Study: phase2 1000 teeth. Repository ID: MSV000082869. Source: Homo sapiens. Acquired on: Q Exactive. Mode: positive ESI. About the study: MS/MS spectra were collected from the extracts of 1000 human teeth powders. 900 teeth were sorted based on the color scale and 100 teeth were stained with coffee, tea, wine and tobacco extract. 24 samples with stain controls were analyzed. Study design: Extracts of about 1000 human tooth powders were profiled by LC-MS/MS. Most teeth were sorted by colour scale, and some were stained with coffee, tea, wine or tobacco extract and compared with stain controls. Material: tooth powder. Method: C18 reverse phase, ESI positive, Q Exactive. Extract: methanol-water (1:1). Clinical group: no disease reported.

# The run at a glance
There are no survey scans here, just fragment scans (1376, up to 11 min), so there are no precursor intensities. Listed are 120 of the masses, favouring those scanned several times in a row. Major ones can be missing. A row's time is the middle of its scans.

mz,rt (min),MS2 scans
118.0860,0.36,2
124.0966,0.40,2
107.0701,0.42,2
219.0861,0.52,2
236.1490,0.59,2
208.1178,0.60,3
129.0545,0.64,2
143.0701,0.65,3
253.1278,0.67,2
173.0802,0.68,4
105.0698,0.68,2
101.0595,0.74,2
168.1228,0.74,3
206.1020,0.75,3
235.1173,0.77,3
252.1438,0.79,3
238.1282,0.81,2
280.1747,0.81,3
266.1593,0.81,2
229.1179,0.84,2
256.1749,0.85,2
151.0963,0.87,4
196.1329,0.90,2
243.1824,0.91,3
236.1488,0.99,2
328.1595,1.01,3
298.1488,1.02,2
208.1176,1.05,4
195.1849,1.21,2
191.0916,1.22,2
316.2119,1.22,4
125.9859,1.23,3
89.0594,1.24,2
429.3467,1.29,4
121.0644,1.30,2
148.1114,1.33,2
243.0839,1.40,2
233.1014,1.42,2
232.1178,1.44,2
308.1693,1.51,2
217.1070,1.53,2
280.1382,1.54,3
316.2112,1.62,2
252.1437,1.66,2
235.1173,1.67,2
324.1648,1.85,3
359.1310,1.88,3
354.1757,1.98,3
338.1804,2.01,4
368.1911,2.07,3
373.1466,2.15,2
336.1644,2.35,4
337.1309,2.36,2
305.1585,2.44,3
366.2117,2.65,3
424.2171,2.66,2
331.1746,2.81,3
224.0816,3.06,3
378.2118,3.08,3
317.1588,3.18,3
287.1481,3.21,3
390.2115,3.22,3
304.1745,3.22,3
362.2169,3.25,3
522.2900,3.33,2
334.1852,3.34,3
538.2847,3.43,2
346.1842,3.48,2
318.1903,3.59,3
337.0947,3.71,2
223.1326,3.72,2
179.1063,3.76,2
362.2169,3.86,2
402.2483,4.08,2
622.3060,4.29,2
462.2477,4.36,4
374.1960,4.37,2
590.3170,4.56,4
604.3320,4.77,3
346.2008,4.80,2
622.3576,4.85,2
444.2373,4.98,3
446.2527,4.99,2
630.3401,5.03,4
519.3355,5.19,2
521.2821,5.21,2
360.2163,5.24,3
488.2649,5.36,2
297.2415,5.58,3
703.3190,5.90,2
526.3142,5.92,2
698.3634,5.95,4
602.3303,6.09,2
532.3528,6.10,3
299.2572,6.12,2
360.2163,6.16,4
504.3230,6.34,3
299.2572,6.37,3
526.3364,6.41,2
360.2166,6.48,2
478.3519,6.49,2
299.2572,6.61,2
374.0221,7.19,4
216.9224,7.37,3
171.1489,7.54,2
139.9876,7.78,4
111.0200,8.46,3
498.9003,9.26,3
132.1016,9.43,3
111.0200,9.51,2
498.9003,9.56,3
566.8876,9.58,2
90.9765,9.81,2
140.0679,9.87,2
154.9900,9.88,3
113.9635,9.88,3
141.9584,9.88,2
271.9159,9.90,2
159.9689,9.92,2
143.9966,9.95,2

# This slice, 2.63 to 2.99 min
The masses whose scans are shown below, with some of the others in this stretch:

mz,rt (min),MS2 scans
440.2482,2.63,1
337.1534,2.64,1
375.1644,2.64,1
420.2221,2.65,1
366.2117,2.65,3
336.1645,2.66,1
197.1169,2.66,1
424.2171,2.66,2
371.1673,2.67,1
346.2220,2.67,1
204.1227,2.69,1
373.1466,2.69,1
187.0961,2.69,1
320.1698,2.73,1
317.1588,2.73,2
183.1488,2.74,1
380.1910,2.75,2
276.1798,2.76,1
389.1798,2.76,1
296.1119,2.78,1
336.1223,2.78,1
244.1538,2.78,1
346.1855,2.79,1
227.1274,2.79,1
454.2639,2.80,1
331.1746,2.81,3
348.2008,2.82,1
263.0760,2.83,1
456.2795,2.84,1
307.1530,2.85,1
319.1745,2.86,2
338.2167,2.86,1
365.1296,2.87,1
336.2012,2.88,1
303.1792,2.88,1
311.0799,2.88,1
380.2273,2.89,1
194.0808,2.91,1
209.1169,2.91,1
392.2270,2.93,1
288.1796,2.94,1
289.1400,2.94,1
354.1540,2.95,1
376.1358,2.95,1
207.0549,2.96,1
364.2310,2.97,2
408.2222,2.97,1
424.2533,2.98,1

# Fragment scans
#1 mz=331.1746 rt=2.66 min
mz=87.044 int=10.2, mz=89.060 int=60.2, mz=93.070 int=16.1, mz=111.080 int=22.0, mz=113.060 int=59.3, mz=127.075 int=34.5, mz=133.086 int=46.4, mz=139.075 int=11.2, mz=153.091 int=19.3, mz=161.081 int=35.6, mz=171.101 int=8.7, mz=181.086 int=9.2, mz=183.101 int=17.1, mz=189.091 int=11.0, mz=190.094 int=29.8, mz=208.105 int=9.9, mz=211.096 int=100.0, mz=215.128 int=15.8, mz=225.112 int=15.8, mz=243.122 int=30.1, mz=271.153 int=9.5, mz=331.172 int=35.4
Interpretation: Best ion formula, uncertain: C16H27O7+. A better scan would help confirm this. Estimated probability 0.78.
Annotated peaks: 331.172: C16H27O7+ (precursor) | 271.153: C14H23O5+ (C2H4O2 lost) | 243.122: C12H19O5+ (C4H8O2 lost) | 225.112: C12H17O4+ | 215.128: C11H19O4+ | 211.096: C11H15O4+ | 183.101: C10H15O3+ | 181.086: C10H13O3+ | 171.101: C9H15O3+ | 161.081: C7H13O4+ | 153.091: C9H13O2+ | 139.075: C8H11O2+ | 133.086: C6H13O3+ | 127.075: C7H11O2+ | 113.060: C6H9O2+ | 111.080: C7H11O+ | 93.070: C7H9+ | 89.060: C4H9O2+ | 87.044: C4H7O2+

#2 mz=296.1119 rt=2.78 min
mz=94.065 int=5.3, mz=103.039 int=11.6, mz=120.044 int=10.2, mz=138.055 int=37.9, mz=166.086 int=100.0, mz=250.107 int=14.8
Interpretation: Likely formula C14H17NO6 ([M+H]+, ion C14H18NO6+). Estimated probability 0.99. Likely class: Benzene and substituted derivatives.
Annotated peaks: 250.107: C13H16NO4+ (CH2O2 lost) | 166.086: C9H12NO2+ | 138.055: C7H8NO2+ | 120.044: C7H6NO+ | 103.039: C4H7O3+ | 94.065: C6H8N+

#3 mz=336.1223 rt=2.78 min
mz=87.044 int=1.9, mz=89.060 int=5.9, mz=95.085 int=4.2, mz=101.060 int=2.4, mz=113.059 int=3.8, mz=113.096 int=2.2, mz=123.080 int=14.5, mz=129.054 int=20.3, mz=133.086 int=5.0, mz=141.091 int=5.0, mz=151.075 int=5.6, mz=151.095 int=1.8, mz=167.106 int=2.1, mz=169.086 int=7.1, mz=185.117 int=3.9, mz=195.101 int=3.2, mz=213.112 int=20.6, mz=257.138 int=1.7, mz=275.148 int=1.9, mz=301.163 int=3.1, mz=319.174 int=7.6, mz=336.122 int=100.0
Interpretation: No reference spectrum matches. No formula scored well. Low-mass fragments fit 141.091 C8H13O2+, 133.086 C6H13O3+, 129.054 C6H9O3+, 123.080 C8H11O+, 113.096 C7H13O+, 113.059 C6H9O2+, 101.060 C5H9O2+, 95.085 C7H11+, 89.060 C4H9O2+, 87.044 C4H7O2+. Commonly read as 133.086 (polyethylene glycol unit), 89.060 (polyethylene glycol unit), though other structures fit.

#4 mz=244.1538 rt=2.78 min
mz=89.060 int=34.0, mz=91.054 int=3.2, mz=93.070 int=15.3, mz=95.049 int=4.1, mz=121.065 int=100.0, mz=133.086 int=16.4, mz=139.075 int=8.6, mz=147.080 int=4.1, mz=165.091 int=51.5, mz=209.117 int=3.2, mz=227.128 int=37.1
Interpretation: Ion formula C12H22NO4+; adduct and structure open. Estimated probability 0.99. Likely class: Phenol ethers.
Annotated peaks: 227.128: C12H19O4+ (NH3 lost) | 165.091: C10H13O2+ | 147.080: C10H11O+ | 139.075: C8H11O2+ | 133.086: C6H13O3+ | 121.065: C8H9O+ | 95.049: C6H7O+ | 93.070: C7H9+ | 89.060: C4H9O2+

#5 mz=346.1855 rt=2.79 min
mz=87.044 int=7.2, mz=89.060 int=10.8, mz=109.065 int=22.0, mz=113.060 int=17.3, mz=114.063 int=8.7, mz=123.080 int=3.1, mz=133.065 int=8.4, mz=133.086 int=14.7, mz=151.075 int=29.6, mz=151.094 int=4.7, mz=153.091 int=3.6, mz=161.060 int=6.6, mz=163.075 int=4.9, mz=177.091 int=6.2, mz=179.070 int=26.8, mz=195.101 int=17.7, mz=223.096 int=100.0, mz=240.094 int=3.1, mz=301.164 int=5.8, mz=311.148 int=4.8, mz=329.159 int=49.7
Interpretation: Likely formula C16H24O7 ([M+NH4]+, ion C16H28NO7+). Estimated probability 0.85.
Annotated peaks: 329.159: C16H25O7+ (NH3 lost) | 311.148: C16H23O6+ (H2O + NH3 lost) | 301.164: C15H25O6+ (CH3NO lost) | 195.101: C11H15O3+ | 179.070: C10H11O3+ | 177.091: C11H13O2+ | 163.075: C10H11O2+ | 161.060: C10H9O2+ | 151.075: C9H11O2+ | 133.086: C6H13O3+ | 133.065: C9H9O+ | 113.060: C6H9O2+ | 109.065: C7H9O+ | 89.060: C4H9O2+ | 87.044: C4H7O2+

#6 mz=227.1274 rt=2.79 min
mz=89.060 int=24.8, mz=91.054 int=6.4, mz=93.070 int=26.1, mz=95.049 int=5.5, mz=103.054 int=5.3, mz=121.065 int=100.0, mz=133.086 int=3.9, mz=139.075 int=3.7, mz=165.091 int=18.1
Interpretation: Best ion formula, uncertain: C12H19O4+. Estimated probability 0.82.
Annotated peaks: 165.091: C10H13O2+ (C2H6O2 lost) | 121.065: C8H9O+ | 103.054: C8H7+ | 95.049: C6H7O+ | 93.070: C7H9+ | 91.054: C7H7+ | 89.060: C4H9O2+

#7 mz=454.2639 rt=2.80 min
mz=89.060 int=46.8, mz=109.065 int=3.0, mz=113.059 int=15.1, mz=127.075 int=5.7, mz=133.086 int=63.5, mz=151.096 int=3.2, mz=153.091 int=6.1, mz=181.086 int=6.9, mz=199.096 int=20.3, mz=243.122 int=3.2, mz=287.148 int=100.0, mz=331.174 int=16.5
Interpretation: Likely formula C20H36O10 ([M+NH4]+, ion C20H40NO10+). Estimated probability 0.97.
Annotated peaks: 199.096: C10H15O4+ | 181.086: C10H13O3+ | 153.091: C9H13O2+ | 133.086: C6H13O3+ | 127.075: C7H11O2+ | 113.059: C6H9O2+ | 89.060: C4H9O2+

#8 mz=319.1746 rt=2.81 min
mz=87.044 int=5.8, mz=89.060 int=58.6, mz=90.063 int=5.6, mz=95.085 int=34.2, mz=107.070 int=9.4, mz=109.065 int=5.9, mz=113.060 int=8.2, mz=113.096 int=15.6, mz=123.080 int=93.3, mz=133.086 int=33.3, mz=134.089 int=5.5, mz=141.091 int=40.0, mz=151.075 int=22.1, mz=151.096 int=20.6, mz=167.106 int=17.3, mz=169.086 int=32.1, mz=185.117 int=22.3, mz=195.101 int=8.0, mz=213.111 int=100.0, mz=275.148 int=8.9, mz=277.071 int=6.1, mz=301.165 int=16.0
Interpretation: Ion formula C15H27O7+; adduct and structure open. Estimated probability 0.99.
Annotated peaks: 301.165: C15H25O6+ (H2O lost) | 275.148: C13H23O6+ (C2H4O lost) | 213.111: C11H17O4+ | 185.117: C10H17O3+ | 169.086: C9H13O3+ | 167.106: C10H15O2+ | 151.096: C6H15O4+ | 151.075: C9H11O2+ | 141.091: C8H13O2+ | 133.086: C6H13O3+ | 123.080: C8H11O+ | 113.096: C7H13O+ | 113.060: C6H9O2+ | 109.065: C7H9O+ | 107.070: C4H11O3+ | 95.085: C7H11+ | 89.060: C4H9O2+ | 87.044: C4H7O2+

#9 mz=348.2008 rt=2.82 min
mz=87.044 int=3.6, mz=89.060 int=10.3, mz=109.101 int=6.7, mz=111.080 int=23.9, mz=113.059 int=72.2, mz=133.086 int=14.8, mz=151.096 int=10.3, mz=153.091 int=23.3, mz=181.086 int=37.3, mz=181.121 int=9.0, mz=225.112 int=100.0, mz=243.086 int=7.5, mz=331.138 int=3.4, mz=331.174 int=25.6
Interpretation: Likely formula C16H26O7 ([M+NH4]+, ion C16H30NO7+). Estimated probability 0.88.
Chance of each structure for C16H26O7 [M+NH4]+: CC12CCC(C(=O)OCCOCCOCCO)(OC1=O)C2(C)C (in silico), p=0.09 | Tetraethylene glycol dimethacrylate, C=C(C)C(=O)OCCOCCOCCOCCOC(=O)C(=C)C, p=0.04 | something else, p=0.87
Annotated peaks: 331.174: C16H27O7+ (NH3 lost) | 181.121: C11H17O2+ | 181.086: C10H13O3+ | 153.091: C9H13O2+ | 151.096: C6H15O4+ | 133.086: C6H13O3+ | 113.059: C6H9O2+ | 111.080: C7H11O+ | 109.101: C8H13+ | 89.060: C4H9O2+

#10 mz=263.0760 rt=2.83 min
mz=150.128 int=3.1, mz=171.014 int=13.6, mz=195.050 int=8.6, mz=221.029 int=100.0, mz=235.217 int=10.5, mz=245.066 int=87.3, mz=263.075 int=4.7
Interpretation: Formula only (level 4): C10H14O8, [M+H]+.
Annotated peaks: 263.075: C10H15O8+ (precursor) | 245.066: C10H13O7+ (H2O lost) | 221.029: C7H9O8+ (C3H6 lost) | 195.050: C6H11O7+ (C4H4O lost)

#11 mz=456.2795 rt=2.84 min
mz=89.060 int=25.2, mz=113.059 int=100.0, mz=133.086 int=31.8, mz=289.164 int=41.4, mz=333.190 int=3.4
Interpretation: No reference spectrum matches. No formula scored well. Low-mass fragments fit 133.086 C6H13O3+, 113.059 C6H9O2+, 89.060 C4H9O2+. Commonly read as 133.086 (polyethylene glycol unit), 89.060 (polyethylene glycol unit), though other structures fit.

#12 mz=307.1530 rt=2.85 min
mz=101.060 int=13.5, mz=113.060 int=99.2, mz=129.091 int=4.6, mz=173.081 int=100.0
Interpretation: Best ion formula, uncertain: C17H23O5+. Estimated probability 0.89.
Annotated peaks: 173.081: C8H13O4+ | 129.091: C7H13O2+ | 113.060: C6H9O2+ | 101.060: C5H9O2+

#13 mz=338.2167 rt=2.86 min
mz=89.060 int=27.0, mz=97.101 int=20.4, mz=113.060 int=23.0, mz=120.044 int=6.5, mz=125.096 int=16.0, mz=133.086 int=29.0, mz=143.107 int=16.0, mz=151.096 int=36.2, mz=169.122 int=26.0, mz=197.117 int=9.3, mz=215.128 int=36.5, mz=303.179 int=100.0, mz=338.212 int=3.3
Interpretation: Likely formula C15H28O7 ([M+NH4]+, ion C15H32NO7+). Estimated probability 0.96.
Annotated peaks: 303.179: C15H27O6+ (H2O + NH3 lost) | 169.122: C10H17O2+ | 151.096: C6H15O4+ | 143.107: C8H15O2+ | 133.086: C6H13O3+ | 125.096: C8H13O+ | 113.060: C6H9O2+ | 97.101: C7H13+ | 89.060: C4H9O2+

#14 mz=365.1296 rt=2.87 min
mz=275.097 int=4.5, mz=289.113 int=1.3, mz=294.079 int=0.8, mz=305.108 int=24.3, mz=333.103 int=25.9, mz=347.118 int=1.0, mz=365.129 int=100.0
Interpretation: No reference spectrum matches. Candidate ion formulas, none certain: C22H22O3P+ 0.19; C18H19F2N2O4+ 0.10. Losses from the precursor: CH4O to 333.103, C2H4O2 to 305.108.

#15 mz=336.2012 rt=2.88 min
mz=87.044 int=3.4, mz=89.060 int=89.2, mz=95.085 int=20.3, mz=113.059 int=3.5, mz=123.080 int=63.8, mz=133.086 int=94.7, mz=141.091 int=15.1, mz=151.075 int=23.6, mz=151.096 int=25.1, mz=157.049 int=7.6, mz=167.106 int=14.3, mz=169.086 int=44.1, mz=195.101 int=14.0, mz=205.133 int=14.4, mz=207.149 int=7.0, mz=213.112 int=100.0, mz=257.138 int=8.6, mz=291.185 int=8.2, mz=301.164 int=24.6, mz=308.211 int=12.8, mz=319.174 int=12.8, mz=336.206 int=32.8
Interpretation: Likely formula C15H26O7 ([M+NH4]+, ion C15H30NO7+). Estimated probability 0.98.
Annotated peaks: 319.174: C15H27O7+ (NH3 lost) | 301.164: C15H25O6+ (H2O + NH3 lost) | 257.138: C13H21O5+ | 169.086: C9H13O3+ | 167.106: C10H15O2+ | 157.049: C7H9O4+ | 151.096: C6H15O4+ | 151.075: C9H11O2+ | 141.091: C8H13O2+ | 133.086: C6H13O3+ | 123.080: C8H11O+ | 95.085: C7H11+ | 89.060: C4H9O2+

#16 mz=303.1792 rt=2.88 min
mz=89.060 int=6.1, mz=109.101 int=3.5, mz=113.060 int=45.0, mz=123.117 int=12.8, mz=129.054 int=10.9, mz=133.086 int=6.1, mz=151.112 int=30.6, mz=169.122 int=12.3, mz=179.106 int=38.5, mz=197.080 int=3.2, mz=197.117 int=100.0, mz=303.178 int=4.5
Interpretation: Comes out with scan 13, and together they fit one molecule, C15H28O7, as [M+NH4]+ there and [M+H-H2O]+ here. So this ion is probably C15H27O6+.
Annotated peaks: 303.178: C15H27O6+ (precursor) | 197.117: C11H17O3+ | 169.122: C10H17O2+ | 151.112: C10H15O+ | 133.086: C6H13O3+ | 129.054: C6H9O3+ | 123.117: C9H15+ | 113.060: C6H9O2+ | 89.060: C4H9O2+

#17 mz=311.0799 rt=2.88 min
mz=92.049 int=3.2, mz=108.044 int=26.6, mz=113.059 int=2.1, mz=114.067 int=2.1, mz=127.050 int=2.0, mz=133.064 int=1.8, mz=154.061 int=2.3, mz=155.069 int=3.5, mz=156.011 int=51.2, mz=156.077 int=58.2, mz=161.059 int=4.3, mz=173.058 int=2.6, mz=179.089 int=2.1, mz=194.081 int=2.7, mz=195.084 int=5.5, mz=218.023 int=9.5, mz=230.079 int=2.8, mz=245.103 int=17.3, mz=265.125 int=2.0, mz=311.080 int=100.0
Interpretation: [M+H]+, C12H14N4O4S, O=S(=O)(Nc1cc(OC)nc(OC)n1)c1ccc(N)cc1, Sulfadimethoxine [level 2].
Annotated peaks: 311.080: C12H15N4O4S+ (precursor) | 245.103: C12H13N4O2+ (H2O2S lost) | 218.023: C6H8N3O4S+ (*S(=O)(=O)Nc1cc(OC)nc(OC)n1) | 156.077: C6H10N3O2+ (*Nc1cc(OC)nc(OC)n1) | 156.011: C6H6NO2S+ (*S(=O)(=O)c1ccc(N)cc1) | 154.061: C6H8N3O2+ (*Nc1cc(OC)nc(OC)n1) | 127.050: C5H7N2O2+ | 108.044: C6H6NO+ | 92.049: C6H6N+ (*c1ccc(N)cc1)

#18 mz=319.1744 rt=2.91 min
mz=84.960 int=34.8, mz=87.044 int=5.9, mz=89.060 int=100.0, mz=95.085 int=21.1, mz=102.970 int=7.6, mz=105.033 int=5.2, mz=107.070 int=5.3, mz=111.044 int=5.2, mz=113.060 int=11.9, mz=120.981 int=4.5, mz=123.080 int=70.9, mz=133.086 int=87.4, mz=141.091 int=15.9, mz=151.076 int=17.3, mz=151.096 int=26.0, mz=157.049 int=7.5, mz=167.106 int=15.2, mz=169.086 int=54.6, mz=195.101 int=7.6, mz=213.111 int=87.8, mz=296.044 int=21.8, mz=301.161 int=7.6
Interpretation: Appears at about the same time as scan 15, and together they fit one molecule, C15H26O7, as [M+NH4]+ there and [M+H]+ here. That would make the ion C15H27O7+.
Annotated peaks: 213.111: C11H17O4+ | 169.086: C9H13O3+ | 167.106: C10H15O2+ | 157.049: C7H9O4+ | 151.096: C6H15O4+ | 151.076: C9H11O2+ | 141.091: C8H13O2+ | 133.086: C6H13O3+ | 123.080: C8H11O+ | 113.060: C6H9O2+ | 111.044: C6H7O2+ | 107.070: C4H11O3+ | 105.033: C7H5O+ | 95.085: C7H11+ | 89.060: C4H9O2+ | 87.044: C4H7O2+

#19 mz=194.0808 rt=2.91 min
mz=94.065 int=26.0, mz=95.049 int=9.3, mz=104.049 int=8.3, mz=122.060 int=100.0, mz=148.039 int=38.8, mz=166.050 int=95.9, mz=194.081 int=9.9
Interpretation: Ion formula C10H12NO3+; adduct and structure open. Estimated probability 1.00.
Annotated peaks: 194.081: C10H12NO3+ (precursor) | 166.050: C8H8NO3+ (C2H4 lost) | 148.039: C8H6NO2+ (C2H6O lost) | 122.060: C7H8NO+ (C3H4O2 lost) | 104.049: C7H6N+ (C3H6O3 lost) | 95.049: C6H7O+ (C4H5NO2 lost) | 94.065: C6H8N+

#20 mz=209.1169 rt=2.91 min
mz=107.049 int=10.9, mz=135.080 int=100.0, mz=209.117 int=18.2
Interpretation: Ion formula C12H17O3+; adduct and structure open. Estimated probability 0.99.
Annotated peaks: 209.117: C12H17O3+ (precursor) | 135.080: C9H11O+ (C3H6O2 lost) | 107.049: C7H7O+

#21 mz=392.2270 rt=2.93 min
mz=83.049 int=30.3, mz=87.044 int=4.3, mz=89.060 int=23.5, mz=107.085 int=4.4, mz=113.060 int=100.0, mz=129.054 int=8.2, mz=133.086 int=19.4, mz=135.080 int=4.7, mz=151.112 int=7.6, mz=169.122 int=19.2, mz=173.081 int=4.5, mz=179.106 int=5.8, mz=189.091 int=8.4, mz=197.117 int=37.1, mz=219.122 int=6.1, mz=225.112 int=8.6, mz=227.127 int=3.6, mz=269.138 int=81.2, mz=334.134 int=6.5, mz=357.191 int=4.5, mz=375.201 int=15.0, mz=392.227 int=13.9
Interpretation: Best ion formula, uncertain: C18H34NO8+. Estimated probability 0.63.
Annotated peaks: 392.227: C18H34NO8+ (precursor) | 375.201: C18H31O8+ (NH3 lost) | 357.191: C18H29O7+ (H2O + NH3 lost) | 219.122: C10H19O5+ | 197.117: C11H17O3+ | 189.091: C12H13O2+ | 179.106: C11H15O2+ | 173.081: C8H13O4+ | 169.122: C10H17O2+ | 151.112: C10H15O+ | 135.080: C9H11O+ | 133.086: C6H13O3+ | 129.054: C6H9O3+ | 113.060: C6H9O2+ | 107.085: C8H11+ | 89.060: C4H9O2+ | 87.044: C4H7O2+ | 83.049: C5H7O+

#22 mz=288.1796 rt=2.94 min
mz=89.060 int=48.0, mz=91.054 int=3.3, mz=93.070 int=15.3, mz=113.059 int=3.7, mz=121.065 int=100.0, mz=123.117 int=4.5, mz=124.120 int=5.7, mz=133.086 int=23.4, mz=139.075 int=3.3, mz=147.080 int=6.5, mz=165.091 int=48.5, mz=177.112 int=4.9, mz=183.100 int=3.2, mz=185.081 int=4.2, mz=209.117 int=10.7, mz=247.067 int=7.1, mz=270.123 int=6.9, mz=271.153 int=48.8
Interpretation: [M+NH4]+ of C14H22O5, probably 2-[2-[2-(2-phenoxyethoxy)ethoxy]ethoxy]ethanol, OCCOCCOCCOCCOc1ccccc1. Estimated probability 0.74.
Chance of each structure for C14H22O5 [M+NH4]+: 2-[2-[2-(2-phenoxyethoxy)ethoxy]ethoxy]ethanol, OCCOCCOCCOCCOc1ccccc1, p=0.74 | something else, p=0.26
Annotated peaks: 271.153: C14H23O5+ (NH3 lost) | 209.117: C12H17O3+ (*CCOCCOCCOc1ccccc1) | 185.081: C9H13O4+ | 177.112: C8H17O4+ (*CCOCCOCCOCCO) | 147.080: C10H11O+ | 133.086: C6H13O3+ (*CCOCCOCCO) | 123.117: C9H15+ | 121.065: C8H9O+ (*CCOc1ccccc1) | 93.070: C7H9+ | 89.060: C4H9O2+ (*CCOCCO)

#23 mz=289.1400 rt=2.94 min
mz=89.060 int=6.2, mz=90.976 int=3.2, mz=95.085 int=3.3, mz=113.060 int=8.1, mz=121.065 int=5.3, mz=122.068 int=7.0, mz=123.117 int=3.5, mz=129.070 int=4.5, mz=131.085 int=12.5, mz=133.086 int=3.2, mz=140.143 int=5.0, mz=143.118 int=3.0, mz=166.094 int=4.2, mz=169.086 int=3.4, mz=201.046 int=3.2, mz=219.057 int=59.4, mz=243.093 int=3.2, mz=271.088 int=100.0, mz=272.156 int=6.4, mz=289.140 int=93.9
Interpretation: Best ion formula, uncertain: C15H22NaO4+. This ion alone may not settle the call. Much of the strong signal is not assigned to this ion.

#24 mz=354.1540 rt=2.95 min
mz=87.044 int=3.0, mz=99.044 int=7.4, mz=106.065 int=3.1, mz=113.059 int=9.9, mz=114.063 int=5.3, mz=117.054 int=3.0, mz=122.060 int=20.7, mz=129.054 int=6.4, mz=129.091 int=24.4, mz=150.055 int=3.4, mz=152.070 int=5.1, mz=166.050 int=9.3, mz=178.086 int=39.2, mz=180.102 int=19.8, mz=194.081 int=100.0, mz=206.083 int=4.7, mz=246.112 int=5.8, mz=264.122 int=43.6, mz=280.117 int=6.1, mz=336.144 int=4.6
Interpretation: Likely formula C17H23NO7 ([M+H]+, ion C17H24NO7+). Estimated probability 0.81.
Annotated peaks: 336.144: C17H22NO6+ (H2O lost) | 280.117: C14H18NO5+ (C3H6O2 lost) | 264.122: C14H18NO4+ (C3H6O3 lost) | 246.112: C14H16NO3+ | 194.081: C10H12NO3+ | 180.102: C10H14NO2+ | 178.086: C10H12NO2+ | 166.050: C8H8NO3+ | 152.070: C8H10NO2+ | 129.091: C7H13O2+ | 129.054: C6H9O3+ | 122.060: C7H8NO+ | 113.059: C6H9O2+ | 99.044: C5H7O2+

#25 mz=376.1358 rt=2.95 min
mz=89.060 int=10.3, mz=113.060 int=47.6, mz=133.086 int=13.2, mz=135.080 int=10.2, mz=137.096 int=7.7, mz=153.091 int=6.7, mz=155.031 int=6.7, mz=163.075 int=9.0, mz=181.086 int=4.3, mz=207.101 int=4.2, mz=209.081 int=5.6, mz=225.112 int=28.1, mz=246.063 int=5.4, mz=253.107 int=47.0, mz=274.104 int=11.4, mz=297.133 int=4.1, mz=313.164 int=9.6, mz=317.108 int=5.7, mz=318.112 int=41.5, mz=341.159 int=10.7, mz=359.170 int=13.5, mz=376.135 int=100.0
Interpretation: Comes out with scan 24, and together they fit one molecule, C17H23NO7, as [M+H]+ there and [M+Na]+ here. The ion is then C17H23NNaO7+.
Annotated peaks: 376.135: C17H23NNaO7+ (precursor) | 297.133: C15H21O6+ (C2H2NNaO lost) | 274.104: C13H17NNaO4+ | 253.107: C13H17O5+ | 225.112: C12H17O4+ | 209.081: C11H13O4+ | 207.101: C12H15O3+ | 181.086: C10H13O3+ | 163.075: C10H11O2+ | 155.031: C5H8NaO4+ | 153.091: C9H13O2+ | 137.096: C9H13O+ | 135.080: C9H11O+ | 133.086: C6H13O3+ | 113.060: C6H9O2+ | 89.060: C4H9O2+

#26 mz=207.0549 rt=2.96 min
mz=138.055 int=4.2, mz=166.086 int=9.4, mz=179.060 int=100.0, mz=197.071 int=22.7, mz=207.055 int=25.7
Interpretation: [M+H-H2O]+ of C13H8N2O2, probably phenazine-1-carboxylic acid, O=C(O)c1cccc2nc3ccccc3nc12. Estimated probability 0.87.
Chance of each structure for C13H8N2O2 [M+H-H2O]+: phenazine-1-carboxylic acid, O=C(O)c1cccc2nc3ccccc3nc12, p=0.87 | something else, p=0.13
Annotated peaks: 207.055: C13H7N2O+ (precursor) | 179.060: C12H7N2+ (CO lost)

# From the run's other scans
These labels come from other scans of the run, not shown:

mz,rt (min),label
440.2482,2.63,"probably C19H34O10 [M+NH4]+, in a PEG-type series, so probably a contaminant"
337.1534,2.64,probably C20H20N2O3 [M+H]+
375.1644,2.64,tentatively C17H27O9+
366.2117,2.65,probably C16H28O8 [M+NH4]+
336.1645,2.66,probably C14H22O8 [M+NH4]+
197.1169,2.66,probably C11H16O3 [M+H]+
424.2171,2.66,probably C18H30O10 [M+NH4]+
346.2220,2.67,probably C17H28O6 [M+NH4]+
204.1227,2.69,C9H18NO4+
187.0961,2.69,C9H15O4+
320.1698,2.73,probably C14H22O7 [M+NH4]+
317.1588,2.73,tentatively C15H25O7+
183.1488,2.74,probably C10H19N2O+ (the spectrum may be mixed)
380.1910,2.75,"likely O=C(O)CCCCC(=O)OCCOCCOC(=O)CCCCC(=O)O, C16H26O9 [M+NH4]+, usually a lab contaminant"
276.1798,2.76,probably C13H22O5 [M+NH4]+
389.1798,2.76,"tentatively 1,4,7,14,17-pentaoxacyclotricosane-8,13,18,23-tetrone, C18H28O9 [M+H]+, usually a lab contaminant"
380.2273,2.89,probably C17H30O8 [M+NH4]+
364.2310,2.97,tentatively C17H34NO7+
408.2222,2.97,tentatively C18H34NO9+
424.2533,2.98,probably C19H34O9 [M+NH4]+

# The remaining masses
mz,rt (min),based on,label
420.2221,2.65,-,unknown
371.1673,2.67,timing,probably [M+Na]+ of the molecule that gives 366.2117 (C16H28O8)
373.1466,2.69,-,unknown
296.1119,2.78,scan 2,probably C14H17NO6 [M+H]+
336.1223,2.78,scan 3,unknown
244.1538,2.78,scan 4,C12H22NO4+
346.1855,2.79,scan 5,probably C16H24O7 [M+NH4]+
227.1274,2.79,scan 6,tentatively C12H19O4+
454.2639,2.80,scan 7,probably C20H36O10 [M+NH4]+
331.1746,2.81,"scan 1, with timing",probably [M+H]+ of the molecule that gives 348.2008 (C16H26O7)
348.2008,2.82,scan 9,probably C16H26O7 [M+NH4]+
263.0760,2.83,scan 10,probably C10H14O8 [M+H]+
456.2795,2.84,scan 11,unknown
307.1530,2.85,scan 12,tentatively C17H23O5+
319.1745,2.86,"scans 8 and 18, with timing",probably [M+H]+ of the molecule that gives 336.2012 (C15H26O7)
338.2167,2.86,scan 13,probably C15H28O7 [M+NH4]+
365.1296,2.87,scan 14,unknown
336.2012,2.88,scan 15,probably C15H26O7 [M+NH4]+
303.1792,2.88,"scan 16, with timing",probably [M+H-H2O]+ of the molecule that gives 338.2167 (C15H28O7)
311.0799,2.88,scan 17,"putatively Sulfadimethoxine, C12H14N4O4S [M+H]+, often an added standard"
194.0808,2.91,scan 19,C10H12NO3+
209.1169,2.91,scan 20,C12H17O3+
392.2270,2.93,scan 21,tentatively C18H34NO8+
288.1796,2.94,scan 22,"likely 2-[2-[2-(2-phenoxyethoxy)ethoxy]ethoxy]ethanol, C14H22O5 [M+NH4]+, usually a lab contaminant"
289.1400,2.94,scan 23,tentatively C15H22NaO4+ (the spectrum may be mixed)
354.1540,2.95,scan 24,probably C17H23NO7 [M+H]+
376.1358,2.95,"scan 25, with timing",probably [M+Na]+ of the molecule that gives 354.1540 (C17H23NO7)
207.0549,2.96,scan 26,"likely phenazine-1-carboxylic acid, C13H8N2O2 [M+H-H2O]+"

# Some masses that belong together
- At 2.65 min, 2 masses probably come from one molecule, C16H28O8: 366.2117 [M+NH4]+ and 371.1673 [M+Na]+.
- At 2.82 min, 2 masses probably come from one molecule, C16H26O7: 348.2008 [M+NH4]+ and 331.1746 [M+H]+.
- At 2.86 min, 2 masses probably come from one molecule, C15H28O7: 338.2167 [M+NH4]+ and 303.1792 [M+H-H2O]+.
- At 2.88 min, 2 masses probably come from one molecule, C15H26O7: 336.2012 [M+NH4]+ and 319.1745 [M+H]+.
- At 2.95 min, 2 masses probably come from one molecule, C17H23NO7: 354.1540 [M+H]+ and 376.1358 [M+Na]+.